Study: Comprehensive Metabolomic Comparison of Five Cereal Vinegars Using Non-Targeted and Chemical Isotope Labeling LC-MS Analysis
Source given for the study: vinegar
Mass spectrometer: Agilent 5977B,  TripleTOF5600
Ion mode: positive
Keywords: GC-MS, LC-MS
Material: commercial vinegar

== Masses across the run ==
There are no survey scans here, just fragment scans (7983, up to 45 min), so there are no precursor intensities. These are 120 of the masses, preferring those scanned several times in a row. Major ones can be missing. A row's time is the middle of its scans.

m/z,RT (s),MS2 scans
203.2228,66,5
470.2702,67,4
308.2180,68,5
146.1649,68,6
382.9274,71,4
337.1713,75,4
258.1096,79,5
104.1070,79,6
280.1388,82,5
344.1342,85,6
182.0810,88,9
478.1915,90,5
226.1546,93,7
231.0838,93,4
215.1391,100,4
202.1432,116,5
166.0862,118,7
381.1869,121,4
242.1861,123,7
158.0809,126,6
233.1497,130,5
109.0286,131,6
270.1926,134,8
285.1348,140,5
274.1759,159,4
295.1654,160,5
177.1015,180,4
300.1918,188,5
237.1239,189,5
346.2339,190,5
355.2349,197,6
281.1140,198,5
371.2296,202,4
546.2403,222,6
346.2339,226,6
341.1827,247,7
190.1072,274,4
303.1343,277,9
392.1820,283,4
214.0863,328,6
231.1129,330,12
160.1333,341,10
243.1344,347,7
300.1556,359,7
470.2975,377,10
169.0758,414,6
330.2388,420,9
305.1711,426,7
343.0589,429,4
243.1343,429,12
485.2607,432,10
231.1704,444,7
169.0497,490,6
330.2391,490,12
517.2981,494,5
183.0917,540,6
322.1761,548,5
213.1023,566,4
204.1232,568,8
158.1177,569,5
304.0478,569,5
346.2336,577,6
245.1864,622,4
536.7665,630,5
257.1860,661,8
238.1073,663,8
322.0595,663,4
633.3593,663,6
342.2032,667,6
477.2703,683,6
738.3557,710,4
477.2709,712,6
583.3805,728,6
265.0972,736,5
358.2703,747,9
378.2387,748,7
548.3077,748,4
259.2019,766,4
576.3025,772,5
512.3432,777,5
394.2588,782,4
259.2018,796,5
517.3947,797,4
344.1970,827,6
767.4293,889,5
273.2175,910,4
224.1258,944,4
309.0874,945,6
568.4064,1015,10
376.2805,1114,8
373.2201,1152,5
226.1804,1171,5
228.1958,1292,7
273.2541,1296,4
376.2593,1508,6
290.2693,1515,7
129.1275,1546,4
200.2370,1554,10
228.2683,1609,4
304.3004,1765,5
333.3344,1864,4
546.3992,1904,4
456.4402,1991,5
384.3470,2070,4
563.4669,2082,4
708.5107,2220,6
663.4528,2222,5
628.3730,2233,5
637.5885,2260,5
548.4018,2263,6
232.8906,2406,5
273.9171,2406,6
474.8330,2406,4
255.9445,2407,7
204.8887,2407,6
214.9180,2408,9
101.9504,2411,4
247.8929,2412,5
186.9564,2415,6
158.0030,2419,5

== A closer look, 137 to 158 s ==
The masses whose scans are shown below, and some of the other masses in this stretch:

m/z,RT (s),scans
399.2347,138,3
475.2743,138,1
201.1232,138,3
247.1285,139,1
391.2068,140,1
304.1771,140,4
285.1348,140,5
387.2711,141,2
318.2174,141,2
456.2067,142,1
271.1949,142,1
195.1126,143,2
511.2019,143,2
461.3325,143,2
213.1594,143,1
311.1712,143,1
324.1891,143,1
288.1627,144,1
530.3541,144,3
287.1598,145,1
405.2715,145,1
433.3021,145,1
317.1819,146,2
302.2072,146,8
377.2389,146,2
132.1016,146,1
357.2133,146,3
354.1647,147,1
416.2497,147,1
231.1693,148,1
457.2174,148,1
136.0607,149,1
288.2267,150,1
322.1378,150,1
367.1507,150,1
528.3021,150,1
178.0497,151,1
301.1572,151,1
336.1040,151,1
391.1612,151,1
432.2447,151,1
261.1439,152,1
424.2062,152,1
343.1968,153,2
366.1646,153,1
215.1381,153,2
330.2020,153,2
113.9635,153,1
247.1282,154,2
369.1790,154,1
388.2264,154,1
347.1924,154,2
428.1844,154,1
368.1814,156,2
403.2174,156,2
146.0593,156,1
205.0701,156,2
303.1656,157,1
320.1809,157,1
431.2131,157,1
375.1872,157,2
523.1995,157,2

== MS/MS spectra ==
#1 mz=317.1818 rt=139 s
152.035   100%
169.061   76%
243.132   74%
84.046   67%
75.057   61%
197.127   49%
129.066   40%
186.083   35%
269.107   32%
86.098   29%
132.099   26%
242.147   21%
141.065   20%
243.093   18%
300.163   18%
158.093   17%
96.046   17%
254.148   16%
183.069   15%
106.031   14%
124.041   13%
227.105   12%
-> Ion formula probably C13H25N4O5+. This spectrum alone may not be enough to confirm it.

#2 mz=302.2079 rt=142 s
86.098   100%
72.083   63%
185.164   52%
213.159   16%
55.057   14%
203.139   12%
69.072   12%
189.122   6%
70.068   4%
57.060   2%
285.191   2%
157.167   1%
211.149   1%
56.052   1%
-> C14H28N3O4+; most likely C14H27N3O4 as [M+H]+. No structure assigned. This scan alone may not settle the call.
Ranked candidates for C14H27N3O4 [M+H]+: 0.09 CC(=O)NC(CC(C)C)C(=O)NC(CCCCN)C(=O)O; 0.03 CCC(C)C(NC(C)=O)C(=O)NC(CCCCN)C(=O)O (in silico); 0.88 something else
Fragment ions: 213.159 = C11H21N2O2+ loss of C3H7NO2; 203.139 = C9H19N2O3+ loss of C5H9NO; 185.164 = C10H21N2O+ loss of C4H7NO3; 86.098 = C5H12N+

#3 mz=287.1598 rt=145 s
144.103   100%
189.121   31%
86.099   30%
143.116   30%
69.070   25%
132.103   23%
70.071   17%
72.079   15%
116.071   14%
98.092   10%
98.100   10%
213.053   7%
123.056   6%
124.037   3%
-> C13H23N2O5+; most likely C13H22N2O5 as [M+H]+. No structure assigned. Likely class: Carboxylic acids and derivatives. This scan alone may not settle the call.
Fragment ions: 144.103 = C7H14NO2+ loss of C6H9NO3; 132.103 = C6H14NO2+ loss of C7H9NO3; 123.056 = C6H7N2O+ loss of C7H16O4; 116.071 = C5H10NO2+ loss of C8H13NO3; 69.070 = C5H9+

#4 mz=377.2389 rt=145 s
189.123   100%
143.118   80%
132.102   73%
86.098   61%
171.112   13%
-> Composition C16H33N4O6+; not identified further. Likely class: Carboxylic acids and derivatives.
Fragment ions: 189.123 = C8H17N2O3+ loss of C8H16N2O3; 143.118 = C7H15N2O+; 132.102 = C6H14NO2+

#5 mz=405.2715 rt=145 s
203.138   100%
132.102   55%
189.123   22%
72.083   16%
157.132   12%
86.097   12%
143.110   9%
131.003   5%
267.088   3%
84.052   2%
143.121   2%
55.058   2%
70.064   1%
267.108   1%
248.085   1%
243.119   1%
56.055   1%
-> Composition C18H37N4O6+; not identified further.
Fragment ions: 203.138 = C9H19N2O3+; 189.123 = C8H17N2O3+; 132.102 = C6H14NO2+; 86.097 = C5H12N+

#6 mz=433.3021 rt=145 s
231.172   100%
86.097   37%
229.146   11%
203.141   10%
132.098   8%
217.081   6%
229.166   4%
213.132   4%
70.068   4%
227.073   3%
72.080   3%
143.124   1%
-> Tentative formulas, best first: C20H41N4O6+, score 0.13. Fragments with one fitting formula: 86.097 C5H12N+. Commonly read as 86.097 (leucine or isoleucine immonium), though other structures fit.

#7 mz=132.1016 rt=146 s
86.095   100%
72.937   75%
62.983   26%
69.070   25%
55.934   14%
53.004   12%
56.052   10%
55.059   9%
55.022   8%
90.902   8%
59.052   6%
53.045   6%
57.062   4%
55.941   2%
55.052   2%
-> Composition C6H14NO2+; not identified further. Some main peaks are unassigned, so the spectrum may be mixed.

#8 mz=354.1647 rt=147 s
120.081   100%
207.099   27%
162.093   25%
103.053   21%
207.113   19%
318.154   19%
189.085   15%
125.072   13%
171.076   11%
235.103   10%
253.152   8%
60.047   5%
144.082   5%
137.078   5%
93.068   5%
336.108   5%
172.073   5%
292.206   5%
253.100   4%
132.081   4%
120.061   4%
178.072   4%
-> C16H24N3O6+; most likely C16H23N3O6 as [M+H]+. No structure assigned.
Ranked candidates: 0.19 Phe-Ser-Thr, CC(O)C(NC(=O)C(CO)NC(=O)C(N)Cc1ccccc1)C(=O)O as [M+H]+; 0.07 Ser-Phe-Thr, CC(O)C(NC(=O)C(Cc1ccccc1)NC(=O)C(N)CO)C(=O)O as [M+H]+; 0.05 Phe-Thr-Ser, CC(O)C(NC(=O)C(N)Cc1ccccc1)C(=O)NC(CO)C(=O)O as [M+H]+; 0.05 CC(=O)NC(Cc1ccccc1)C(=O)NC(CCC(=O)O)C(=O)O as [M+NH4]+; 0.05 NC(Cc1ccccc1)C(=O)NC(CO)C(=O)NC(CCO)C(=O)O as [M+H]+ (in silico); 0.59 something else
Fragment ions: 207.113 = C11H15N2O2+ loss of C5H9NO4; 207.099 = C7H15N2O5+ loss of C9H9NO; 172.073 = C6H10N3O3+ loss of C10H14O3; 171.076 = C7H11N2O3+ loss of C9H13NO3; 162.093 = C10H12NO+ loss of C6H12N2O5; 144.082 = C10H10N+; 132.081 = C9H10N+; 125.072 = C6H9N2O+; 120.081 = C8H10N+; 103.053 = C8H7+

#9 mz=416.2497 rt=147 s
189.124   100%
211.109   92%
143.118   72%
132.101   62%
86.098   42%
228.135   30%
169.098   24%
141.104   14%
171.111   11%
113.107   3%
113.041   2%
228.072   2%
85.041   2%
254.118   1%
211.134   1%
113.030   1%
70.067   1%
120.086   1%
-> C18H34N5O6+; most likely C18H33N5O6 as [M+H]+. No structure assigned. Likely class: Polypeptides.
Fragment ions: 228.135 = C10H18N3O3+ loss of C8H16N2O3; 211.109 = C10H15N2O3+; 189.124 = C8H17N2O3+; 169.098 = C8H13N2O2+; 143.118 = C7H15N2O+

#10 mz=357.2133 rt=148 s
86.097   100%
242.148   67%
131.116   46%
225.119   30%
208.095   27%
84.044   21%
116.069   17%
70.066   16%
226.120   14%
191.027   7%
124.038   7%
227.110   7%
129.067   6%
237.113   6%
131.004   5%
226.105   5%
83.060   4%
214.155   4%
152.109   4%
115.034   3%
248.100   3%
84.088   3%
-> [M+H]+ of C16H28N4O5; a weak lead is Ile-Gln-Pro, CCC(C)C(N)C(=O)NC(CCC(N)=O)C(=O)N1CCCC1C(=O)O or something close to it. Likely class: Carboxylic acids and derivatives.
Fragment ions: 237.113 = C13H17O4+ loss of C3H12N4O; 225.119 = C6H17N4O5+ loss of C10H12; 214.155 = C10H20N3O2+ loss of C6H9NO3; 208.095 = C9H12N4O2+•; 86.097 = C5H12N+; 84.044 = C4H6NO+; 83.060 = C4H7N2+; 70.066 = C4H8N+

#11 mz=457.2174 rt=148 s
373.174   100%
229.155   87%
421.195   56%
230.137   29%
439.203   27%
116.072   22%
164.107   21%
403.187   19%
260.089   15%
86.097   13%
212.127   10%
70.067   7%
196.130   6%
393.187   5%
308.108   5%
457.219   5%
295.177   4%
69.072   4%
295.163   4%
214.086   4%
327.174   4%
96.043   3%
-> Ion formula probably C21H33N2O9+.
Fragment ions: 457.219 = precursor; 421.195 = C21H29N2O7+ loss of 2 H2O; 403.187 = C21H27N2O6+ loss of 3 H2O; 393.187 = C16H29N2O9+ loss of C5H4; 260.089 = C11H16O7+•; 229.155 = C11H21N2O3+; 164.107 = C10H14NO+; 116.072 = C5H10NO2+; 86.097 = C5H12N+

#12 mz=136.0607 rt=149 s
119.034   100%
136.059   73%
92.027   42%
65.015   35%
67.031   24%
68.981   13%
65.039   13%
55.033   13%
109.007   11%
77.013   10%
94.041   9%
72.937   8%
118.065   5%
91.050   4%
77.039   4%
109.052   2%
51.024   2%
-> Putatively Adenine (C5H5N5, [M+H]+): Nc1nc[nH]c2ncnc1-2. (Organoheterocyclic compounds / Imidazopyrimidines).
Fragment ions: 119.034 = C5H3N4+ loss of NH3; 109.052 = C4H5N4+ loss of HCN; 94.041 = C4H4N3+ loss of CH2N2

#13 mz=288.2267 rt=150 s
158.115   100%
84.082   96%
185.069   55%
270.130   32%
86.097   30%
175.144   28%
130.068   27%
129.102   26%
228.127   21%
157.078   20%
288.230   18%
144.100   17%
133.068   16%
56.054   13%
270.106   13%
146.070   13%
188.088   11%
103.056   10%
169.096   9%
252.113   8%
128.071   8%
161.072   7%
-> Ion formula probably C14H30N3O3+. This scan alone may not settle the call. Some main peaks are unassigned, so the spectrum may be mixed.

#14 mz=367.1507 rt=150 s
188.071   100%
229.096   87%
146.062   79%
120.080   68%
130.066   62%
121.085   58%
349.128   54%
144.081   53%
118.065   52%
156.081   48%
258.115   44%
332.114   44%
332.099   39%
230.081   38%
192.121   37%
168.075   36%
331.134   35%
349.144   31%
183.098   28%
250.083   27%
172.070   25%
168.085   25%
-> C17H23N2O7+; most likely C17H22N2O7 as [M+H]+. No structure assigned.
Ranked candidates for C17H22N2O7 [M+H]+: 0.20 1-beta-D-Glucopyranosyl-L-tryptophan, NC(Cc1cn(C2OC(CO)C(O)C(O)C2O)c2ccccc12)C(=O)O; 0.80 something else
Fragment ions: 332.114 = C17H18NO6+ loss of H2O + NH3; 250.083 = C13H14O5+•; 230.081 = C13H12NO3+ loss of C4H11NO4; 229.096 = C13H13N2O2+ loss of C4H10O5; 188.071 = C11H10NO2+ loss of C6H13NO5; 183.098 = C5H15N2O5+ loss of C12H8O2; 156.081 = C11H10N+; 144.081 = C10H10N+; 130.066 = C9H8N+; 118.065 = C8H8N+

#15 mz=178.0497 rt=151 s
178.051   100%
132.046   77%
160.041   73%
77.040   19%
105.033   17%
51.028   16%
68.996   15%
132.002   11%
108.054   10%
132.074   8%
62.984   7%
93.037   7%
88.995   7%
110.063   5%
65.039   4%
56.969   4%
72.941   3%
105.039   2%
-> C9H8NO3+; most likely C9H7NO3 as [M+H]+. No structure assigned.
Ranked candidates for C9H7NO3 [M+H]+: 0.09 4,8-dihydroxy-1H-quinolin-2-one, O=c1cc(O)c2cccc(O)c2[nH]1; 0.06 4,6-dihydroxy-1H-quinolin-2-one, O=c1cc(O)c2cc(O)ccc2[nH]1; 0.85 something else
Fragment ions: 178.051 = precursor; 160.041 = C9H6NO2+ loss of H2O; 132.046 = C8H6NO+ loss of CH2O2; 105.033 = C7H5O+ loss of C2H3NO2; 77.040 = C6H5+ loss of C3H3NO3; 68.996 = C3HO2+ loss of C6H7NO; 65.039 = C5H5+ loss of C4H3NO3

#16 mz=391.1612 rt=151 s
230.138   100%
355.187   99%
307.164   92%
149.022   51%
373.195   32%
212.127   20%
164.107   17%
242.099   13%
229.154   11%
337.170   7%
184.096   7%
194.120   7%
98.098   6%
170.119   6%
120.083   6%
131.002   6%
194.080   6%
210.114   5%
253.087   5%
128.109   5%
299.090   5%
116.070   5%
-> Losses from the precursor: HCl to 355.187. Fragments with one fitting formula: 170.119 C9H16NO2+, 116.070 C5H10NO2+.

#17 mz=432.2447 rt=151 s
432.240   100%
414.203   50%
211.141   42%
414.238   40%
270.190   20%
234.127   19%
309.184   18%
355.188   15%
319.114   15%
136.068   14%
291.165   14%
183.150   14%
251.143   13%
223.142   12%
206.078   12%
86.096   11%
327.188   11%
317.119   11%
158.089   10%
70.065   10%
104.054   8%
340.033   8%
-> Fragments with one fitting formula: 86.096 C5H12N+, 70.065 C4H8N+. Commonly read as 86.096 (leucine or isoleucine immonium), 70.065 (proline immonium), though other structures fit.

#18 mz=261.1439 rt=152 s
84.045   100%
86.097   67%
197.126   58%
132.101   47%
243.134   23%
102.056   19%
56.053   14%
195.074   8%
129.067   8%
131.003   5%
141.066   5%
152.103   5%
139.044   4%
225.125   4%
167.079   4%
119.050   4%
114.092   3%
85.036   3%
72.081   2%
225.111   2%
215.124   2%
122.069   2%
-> C11H21N2O5+; most likely C11H20N2O5 as [M+H]+. No structure assigned. Likely class: Carboxylic acids and derivatives.
Ranked candidates for C11H20N2O5 [M+H]+: 0.43 glutamylisoleucine, CCC(C)C(NC(=O)C(N)CCC(=O)O)C(=O)O; 0.03 Glu-Leu, CC(C)CC(NC(=O)C(N)CCC(=O)O)C(=O)O; 0.03 gamma-Glu-Ile, CCC(C)C(NC(=O)CCC(N)C(=O)O)C(=O)O; 0.51 something else
Fragment ions: 243.134 = C11H19N2O4+ loss of H2O; 225.125 = C11H17N2O3+ loss of 2 H2O; 141.066 = C6H9N2O2+ loss of C5H12O3; 132.101 = C6H14NO2+ loss of C5H7NO3; 129.067 = C5H9N2O2+ loss of C6H12O3; 102.056 = C4H8NO2+ loss of C7H13NO3; 86.097 = C5H12N+ loss of C6H9NO5; 84.045 = C4H6NO+ loss of C7H15NO4

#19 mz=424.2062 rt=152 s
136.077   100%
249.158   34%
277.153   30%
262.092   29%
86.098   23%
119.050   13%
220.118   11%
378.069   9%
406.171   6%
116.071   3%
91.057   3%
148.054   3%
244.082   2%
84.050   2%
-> C20H30N3O7+; most likely C20H29N3O7 as [M+H]+. No structure assigned. Likely class: Polypeptides.
Ranked candidates for C20H29N3O7 [M+H]+: 0.49 Tyr-Leu-Glu, CC(C)CC(NC(=O)C(N)Cc1ccc(O)cc1)C(=O)NC(CCC(=O)O)C(=O)O; 0.05 Tyr-Ile-Glu, CCC(C)C(NC(=O)C(N)Cc1ccc(O)cc1)C(=O)NC(CCC(=O)O)C(=O)O; 0.03 Tyr-Glu-Leu, CC(C)CC(NC(=O)C(CCC(=O)O)NC(=O)C(N)Cc1ccc(O)cc1)C(=O)O; 0.43 something else
Fragment ions: 262.092 = C10H16NO7+ loss of C10H14N2; 249.158 = C14H21N2O2+ loss of C6H9NO5; 220.118 = C9H18NO5+; 136.077 = C8H10NO+; 119.050 = C8H7O+; 86.098 = C5H12N+

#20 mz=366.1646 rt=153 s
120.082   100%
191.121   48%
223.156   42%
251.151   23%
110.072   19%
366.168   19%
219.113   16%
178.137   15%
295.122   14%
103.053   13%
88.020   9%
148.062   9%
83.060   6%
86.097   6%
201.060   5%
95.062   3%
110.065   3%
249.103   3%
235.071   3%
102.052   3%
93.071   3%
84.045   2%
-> C17H24N3O6+; most likely C17H23N3O6 as [M+H]+. No structure assigned.
Ranked candidates for C17H23N3O6 [M+H]+: 0.13 Ala-Phe-Glu, CC(N)C(=O)NC(Cc1ccccc1)C(=O)NC(CCC(=O)O)C(=O)O; 0.07 Phe-Ala-Glu, CC(NC(=O)C(N)Cc1ccccc1)C(=O)NC(CCC(=O)O)C(=O)O; 0.80 something else
Fragment ions: 366.168 = precursor; 223.156 = C13H21NO2+•; 219.113 = C12H15N2O2+ loss of C5H9NO4; 178.137 = C12H18O+•; 120.082 = C8H10N+; 110.072 = C5H8N3+; 86.097 = C5H12N+; 83.060 = C4H7N2+

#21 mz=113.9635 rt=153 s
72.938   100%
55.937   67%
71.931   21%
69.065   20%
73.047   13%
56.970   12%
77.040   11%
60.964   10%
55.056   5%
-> Reads as inorganic or metal-containing ion.

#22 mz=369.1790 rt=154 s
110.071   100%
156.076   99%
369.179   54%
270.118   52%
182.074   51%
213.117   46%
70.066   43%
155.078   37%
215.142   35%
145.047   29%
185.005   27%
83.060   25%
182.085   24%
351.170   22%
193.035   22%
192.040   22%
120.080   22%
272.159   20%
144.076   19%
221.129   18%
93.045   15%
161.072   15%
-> Losses from the precursor: H2O to 351.170. Fragments with one fitting formula: 144.076 C5H10N3O2+, 70.066 C4H8N+. Commonly read as 70.066 (proline immonium), though other structures fit.

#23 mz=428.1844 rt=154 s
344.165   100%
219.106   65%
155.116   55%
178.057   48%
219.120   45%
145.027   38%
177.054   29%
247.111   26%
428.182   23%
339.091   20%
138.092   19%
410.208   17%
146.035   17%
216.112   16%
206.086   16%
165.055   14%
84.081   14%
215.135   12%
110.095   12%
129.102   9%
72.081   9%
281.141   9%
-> Fragments with one fitting formula: 84.081 C5H10N+, 72.081 C4H10N+.

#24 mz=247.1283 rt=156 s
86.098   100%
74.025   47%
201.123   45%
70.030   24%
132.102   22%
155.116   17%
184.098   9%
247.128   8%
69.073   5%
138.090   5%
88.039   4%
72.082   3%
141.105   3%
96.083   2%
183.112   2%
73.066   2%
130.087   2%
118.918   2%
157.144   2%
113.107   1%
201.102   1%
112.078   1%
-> C10H19N2O5+; most likely C10H18N2O5 as [M+H]+. No structure assigned.
Ranked candidates for C10H18N2O5 [M+H]+: 0.43 beta-Aspartylleucine, CC(C)CC(NC(=O)CC(N)C(=O)O)C(=O)O; 0.03 Asp-Ile, CCC(C)C(NC(=O)C(N)CC(=O)O)C(=O)O; 0.54 something else
Fragment ions: 247.128 = precursor; 201.123 = C9H17N2O3+ loss of CH2O2; 184.098 = C9H14NO3+ loss of CH5NO2; 132.102 = C6H14NO2+ loss of C4H5NO3; 88.039 = C3H6NO2+ loss of C7H13NO3; 86.098 = C5H12N+ loss of C5H7NO5; 70.030 = C3H4NO+ loss of C7H15NO4

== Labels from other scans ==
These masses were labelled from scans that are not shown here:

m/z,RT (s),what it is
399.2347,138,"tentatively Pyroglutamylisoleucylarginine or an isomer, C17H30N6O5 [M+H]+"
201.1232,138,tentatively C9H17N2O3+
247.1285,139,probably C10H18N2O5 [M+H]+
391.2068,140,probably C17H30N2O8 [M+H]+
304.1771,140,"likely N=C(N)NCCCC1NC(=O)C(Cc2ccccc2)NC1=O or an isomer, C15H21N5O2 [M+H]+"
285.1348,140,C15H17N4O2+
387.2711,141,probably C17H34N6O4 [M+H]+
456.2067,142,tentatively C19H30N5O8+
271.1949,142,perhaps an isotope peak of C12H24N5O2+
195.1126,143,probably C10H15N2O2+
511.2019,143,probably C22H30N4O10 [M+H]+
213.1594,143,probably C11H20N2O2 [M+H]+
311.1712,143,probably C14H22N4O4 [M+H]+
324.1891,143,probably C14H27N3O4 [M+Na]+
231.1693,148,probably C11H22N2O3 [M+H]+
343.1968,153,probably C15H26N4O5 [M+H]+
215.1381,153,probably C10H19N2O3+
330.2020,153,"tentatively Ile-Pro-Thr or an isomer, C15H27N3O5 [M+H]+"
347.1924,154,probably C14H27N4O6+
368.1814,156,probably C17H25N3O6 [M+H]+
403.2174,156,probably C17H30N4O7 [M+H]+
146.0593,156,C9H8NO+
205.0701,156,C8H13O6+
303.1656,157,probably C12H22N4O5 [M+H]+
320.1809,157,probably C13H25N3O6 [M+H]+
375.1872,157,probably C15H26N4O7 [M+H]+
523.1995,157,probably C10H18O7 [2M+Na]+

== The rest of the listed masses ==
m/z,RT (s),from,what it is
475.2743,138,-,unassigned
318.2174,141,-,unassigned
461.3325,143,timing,probably [2M+H]+ of the molecule that gives 231.1693 (C11H22N2O3)
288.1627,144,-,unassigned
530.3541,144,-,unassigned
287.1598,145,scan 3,probably C13H22N2O5 [M+H]+
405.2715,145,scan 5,C18H37N4O6+
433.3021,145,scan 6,unassigned
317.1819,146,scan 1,tentatively C13H25N4O5+
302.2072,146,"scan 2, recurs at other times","probably C14H27N3O4 [M+H]+ (perhaps background, or a peak's tail)"
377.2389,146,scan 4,C16H33N4O6+
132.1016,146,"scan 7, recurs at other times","probably C6H14NO2+ (the spectrum may be mixed) (perhaps background, or a peak's tail)"
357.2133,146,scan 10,"tentatively Ile-Gln-Pro or an isomer, C16H28N4O5 [M+H]+"
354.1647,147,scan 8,probably C16H23N3O6 [M+H]+
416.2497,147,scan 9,probably C18H33N5O6 [M+H]+
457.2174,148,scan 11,tentatively C21H33N2O9+
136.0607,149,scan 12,"putatively Adenine, C5H5N5 [M+H]+"
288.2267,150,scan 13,tentatively C14H30N3O3+ (the spectrum may be mixed)
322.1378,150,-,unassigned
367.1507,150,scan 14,probably C17H22N2O7 [M+H]+
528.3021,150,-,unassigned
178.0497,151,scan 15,probably C9H7NO3 [M+H]+
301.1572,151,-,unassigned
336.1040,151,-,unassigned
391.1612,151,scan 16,unassigned
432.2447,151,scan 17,unassigned
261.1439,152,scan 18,probably C11H20N2O5 [M+H]+
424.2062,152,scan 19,probably C20H29N3O7 [M+H]+
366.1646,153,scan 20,probably C17H23N3O6 [M+H]+
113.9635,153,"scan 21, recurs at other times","probably an inorganic or metal-containing ion (perhaps background, or a peak's tail)"
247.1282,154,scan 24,probably C10H18N2O5 [M+H]+
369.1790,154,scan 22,unassigned
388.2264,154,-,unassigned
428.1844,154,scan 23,unassigned
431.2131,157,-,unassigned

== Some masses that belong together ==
- At 148 s, 2 masses probably come from one molecule, C11H22N2O3: 231.1693 [M+H]+ and 461.3325 [2M+H]+.